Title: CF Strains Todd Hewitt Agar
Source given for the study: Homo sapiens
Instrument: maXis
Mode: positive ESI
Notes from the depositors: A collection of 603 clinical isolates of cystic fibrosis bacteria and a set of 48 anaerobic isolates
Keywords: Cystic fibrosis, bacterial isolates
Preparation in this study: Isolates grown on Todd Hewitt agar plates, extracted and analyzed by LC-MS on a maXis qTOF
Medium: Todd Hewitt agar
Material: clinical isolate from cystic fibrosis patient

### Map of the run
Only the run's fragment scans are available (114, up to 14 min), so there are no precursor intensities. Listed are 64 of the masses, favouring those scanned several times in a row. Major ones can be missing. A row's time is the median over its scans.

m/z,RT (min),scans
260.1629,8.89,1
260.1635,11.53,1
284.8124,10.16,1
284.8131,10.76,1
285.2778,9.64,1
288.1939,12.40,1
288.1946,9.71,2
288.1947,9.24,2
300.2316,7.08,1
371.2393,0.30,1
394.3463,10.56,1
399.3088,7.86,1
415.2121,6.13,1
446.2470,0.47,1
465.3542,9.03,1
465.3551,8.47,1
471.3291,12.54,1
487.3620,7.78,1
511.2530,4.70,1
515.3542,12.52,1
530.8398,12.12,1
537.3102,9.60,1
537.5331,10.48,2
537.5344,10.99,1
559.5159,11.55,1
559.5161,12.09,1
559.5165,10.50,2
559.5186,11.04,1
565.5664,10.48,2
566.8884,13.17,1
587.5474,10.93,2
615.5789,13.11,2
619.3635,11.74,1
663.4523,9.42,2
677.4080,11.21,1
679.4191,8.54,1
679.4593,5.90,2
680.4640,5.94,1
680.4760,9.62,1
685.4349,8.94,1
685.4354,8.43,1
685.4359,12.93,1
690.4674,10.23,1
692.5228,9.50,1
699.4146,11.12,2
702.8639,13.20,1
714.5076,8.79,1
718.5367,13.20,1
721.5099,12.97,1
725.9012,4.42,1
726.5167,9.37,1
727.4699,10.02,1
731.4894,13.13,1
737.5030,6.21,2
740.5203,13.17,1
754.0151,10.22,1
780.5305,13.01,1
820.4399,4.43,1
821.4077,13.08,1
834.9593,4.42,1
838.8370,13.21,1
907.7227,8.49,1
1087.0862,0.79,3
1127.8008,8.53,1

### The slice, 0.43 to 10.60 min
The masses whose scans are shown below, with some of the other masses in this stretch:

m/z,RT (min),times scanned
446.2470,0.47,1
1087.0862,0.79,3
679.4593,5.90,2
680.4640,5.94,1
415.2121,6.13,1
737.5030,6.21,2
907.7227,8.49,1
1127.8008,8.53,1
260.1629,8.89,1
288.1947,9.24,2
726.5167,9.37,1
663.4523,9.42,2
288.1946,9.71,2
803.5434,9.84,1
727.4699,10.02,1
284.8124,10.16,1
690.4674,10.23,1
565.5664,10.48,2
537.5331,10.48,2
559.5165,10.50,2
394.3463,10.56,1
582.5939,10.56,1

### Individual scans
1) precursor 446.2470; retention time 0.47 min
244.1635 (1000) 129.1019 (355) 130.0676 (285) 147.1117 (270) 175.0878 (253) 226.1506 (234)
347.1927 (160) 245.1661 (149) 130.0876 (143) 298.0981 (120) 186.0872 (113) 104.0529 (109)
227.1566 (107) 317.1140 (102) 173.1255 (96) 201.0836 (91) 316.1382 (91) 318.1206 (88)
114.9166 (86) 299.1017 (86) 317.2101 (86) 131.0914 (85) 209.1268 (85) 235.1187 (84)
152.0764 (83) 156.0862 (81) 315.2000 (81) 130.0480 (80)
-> Best ion formula, uncertain: C19H36N5O5S+. A better scan would help confirm this. Confidence 0.69.
Peak assignments: 104.0529 C4H10NS+ | 129.1019 C6H13N2O+ | 130.0676 C6H12NS+ | 131.0914 C4H11N4O+ | 147.1117 C6H15N2O2+ | 156.0862 C5H10N5O+ | 186.0872 C7H12N3O3+ | 209.1268 C11H17N2O2+ | 226.1506 C6H20N5O4+ | 235.1187 C11H15N4O2+ | 244.1635 C11H22N3O3+ | 317.1140 C13H21N2O5S+ | 318.1206 C11H20N5O4S+
Structure candidates for C19H35N5O5S [M+H]+, most likely first: CSCCC(N)C(=O)NC(C)C(=O)N1CCCC1C(=O)NC(CCCCN)C(=O)O (in silico) 0.13 | something else 0.87

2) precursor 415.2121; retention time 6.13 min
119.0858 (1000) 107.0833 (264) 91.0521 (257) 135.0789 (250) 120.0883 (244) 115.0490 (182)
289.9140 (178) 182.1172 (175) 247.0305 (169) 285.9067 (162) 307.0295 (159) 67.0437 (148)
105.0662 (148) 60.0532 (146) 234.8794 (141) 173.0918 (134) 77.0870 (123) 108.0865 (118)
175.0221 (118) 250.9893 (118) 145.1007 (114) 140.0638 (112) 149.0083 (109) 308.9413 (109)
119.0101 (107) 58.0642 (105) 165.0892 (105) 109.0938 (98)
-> The ion is C24H31O6+. Some main peaks are unassigned, so the spectrum may be mixed.

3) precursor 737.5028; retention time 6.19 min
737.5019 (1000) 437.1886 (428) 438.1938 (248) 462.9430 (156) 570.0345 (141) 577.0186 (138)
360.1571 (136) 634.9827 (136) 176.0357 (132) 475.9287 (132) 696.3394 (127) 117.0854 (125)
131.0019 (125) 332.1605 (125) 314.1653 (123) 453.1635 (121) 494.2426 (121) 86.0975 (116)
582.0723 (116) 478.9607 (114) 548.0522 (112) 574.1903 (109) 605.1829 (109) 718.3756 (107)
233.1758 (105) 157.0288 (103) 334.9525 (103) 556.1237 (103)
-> Fragments with one fitting formula: 86.0975 C5H12N+. Commonly read as 86.0975 (leucine or isoleucine immonium), though other structures fit.

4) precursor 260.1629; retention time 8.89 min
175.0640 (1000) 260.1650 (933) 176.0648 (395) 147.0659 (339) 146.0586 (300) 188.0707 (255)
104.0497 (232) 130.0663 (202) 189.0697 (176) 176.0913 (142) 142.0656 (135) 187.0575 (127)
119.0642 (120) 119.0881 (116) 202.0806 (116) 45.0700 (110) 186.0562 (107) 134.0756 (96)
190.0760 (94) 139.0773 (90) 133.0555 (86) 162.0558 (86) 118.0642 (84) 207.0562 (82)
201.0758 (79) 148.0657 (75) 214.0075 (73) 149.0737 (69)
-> The ion is C16H22NO2+. A better scan would help confirm this.

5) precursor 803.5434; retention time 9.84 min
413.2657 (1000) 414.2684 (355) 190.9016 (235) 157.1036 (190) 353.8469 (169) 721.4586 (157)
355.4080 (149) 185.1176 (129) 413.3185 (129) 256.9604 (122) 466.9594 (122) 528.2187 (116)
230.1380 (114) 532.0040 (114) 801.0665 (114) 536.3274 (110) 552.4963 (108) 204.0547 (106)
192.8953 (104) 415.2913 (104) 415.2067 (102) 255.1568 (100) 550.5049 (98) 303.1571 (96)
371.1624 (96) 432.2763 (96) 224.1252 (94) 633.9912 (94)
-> Best ion formula, uncertain: C48H76NaO8+. Some main peaks are unassigned, so the spectrum may be mixed.

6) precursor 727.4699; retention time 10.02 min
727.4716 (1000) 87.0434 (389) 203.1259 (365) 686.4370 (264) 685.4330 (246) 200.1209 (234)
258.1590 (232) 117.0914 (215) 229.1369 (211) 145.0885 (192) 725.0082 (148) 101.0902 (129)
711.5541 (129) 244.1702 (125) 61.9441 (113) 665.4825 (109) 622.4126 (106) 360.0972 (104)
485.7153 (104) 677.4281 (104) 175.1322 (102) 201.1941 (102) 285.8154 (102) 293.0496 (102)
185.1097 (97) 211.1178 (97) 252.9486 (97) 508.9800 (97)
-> Fragments with one fitting formula: 117.0914 C6H13O2+, 87.0434 C4H7O2+.

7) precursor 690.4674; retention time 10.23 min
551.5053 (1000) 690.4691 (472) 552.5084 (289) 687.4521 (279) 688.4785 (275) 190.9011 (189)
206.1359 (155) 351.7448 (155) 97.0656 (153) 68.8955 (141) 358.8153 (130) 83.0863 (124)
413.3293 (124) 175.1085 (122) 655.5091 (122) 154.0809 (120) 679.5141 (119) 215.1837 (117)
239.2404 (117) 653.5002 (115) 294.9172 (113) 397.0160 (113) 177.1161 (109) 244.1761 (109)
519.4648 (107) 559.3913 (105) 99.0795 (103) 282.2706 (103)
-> Fragments with one fitting formula: 97.0656 C6H9O+, 83.0863 C6H11+.

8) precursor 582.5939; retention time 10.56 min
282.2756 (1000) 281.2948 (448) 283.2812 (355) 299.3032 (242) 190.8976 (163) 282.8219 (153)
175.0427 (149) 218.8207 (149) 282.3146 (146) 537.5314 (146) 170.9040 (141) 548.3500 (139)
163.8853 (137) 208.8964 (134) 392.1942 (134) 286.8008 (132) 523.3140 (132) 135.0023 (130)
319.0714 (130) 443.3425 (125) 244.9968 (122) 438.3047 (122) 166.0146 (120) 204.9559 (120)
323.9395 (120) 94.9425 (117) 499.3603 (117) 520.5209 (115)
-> The ion is C36H76N3O2+. Another ion of the same compound would help confirm this. Some main peaks are unassigned, so the spectrum may be mixed.

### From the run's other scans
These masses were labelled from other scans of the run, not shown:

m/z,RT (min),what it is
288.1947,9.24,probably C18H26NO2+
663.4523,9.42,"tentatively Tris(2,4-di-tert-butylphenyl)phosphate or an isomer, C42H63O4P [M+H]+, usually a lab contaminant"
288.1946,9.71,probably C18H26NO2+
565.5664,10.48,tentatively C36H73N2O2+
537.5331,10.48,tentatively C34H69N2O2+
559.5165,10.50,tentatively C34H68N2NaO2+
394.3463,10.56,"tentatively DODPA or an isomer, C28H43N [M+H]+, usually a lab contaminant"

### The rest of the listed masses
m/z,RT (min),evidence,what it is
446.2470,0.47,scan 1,tentatively C19H36N5O5S+
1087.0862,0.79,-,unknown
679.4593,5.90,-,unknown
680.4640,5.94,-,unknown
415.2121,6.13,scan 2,probably C24H31O6+ (the spectrum may be mixed)
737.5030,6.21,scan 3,unknown
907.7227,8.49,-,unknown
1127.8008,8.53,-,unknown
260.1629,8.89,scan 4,probably C16H22NO2+
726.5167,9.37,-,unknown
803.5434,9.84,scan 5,tentatively C48H76NaO8+ (the spectrum may be mixed)
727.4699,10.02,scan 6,unknown
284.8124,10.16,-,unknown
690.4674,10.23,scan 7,unknown
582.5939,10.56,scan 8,probably C36H76N3O2+ (the spectrum may be mixed)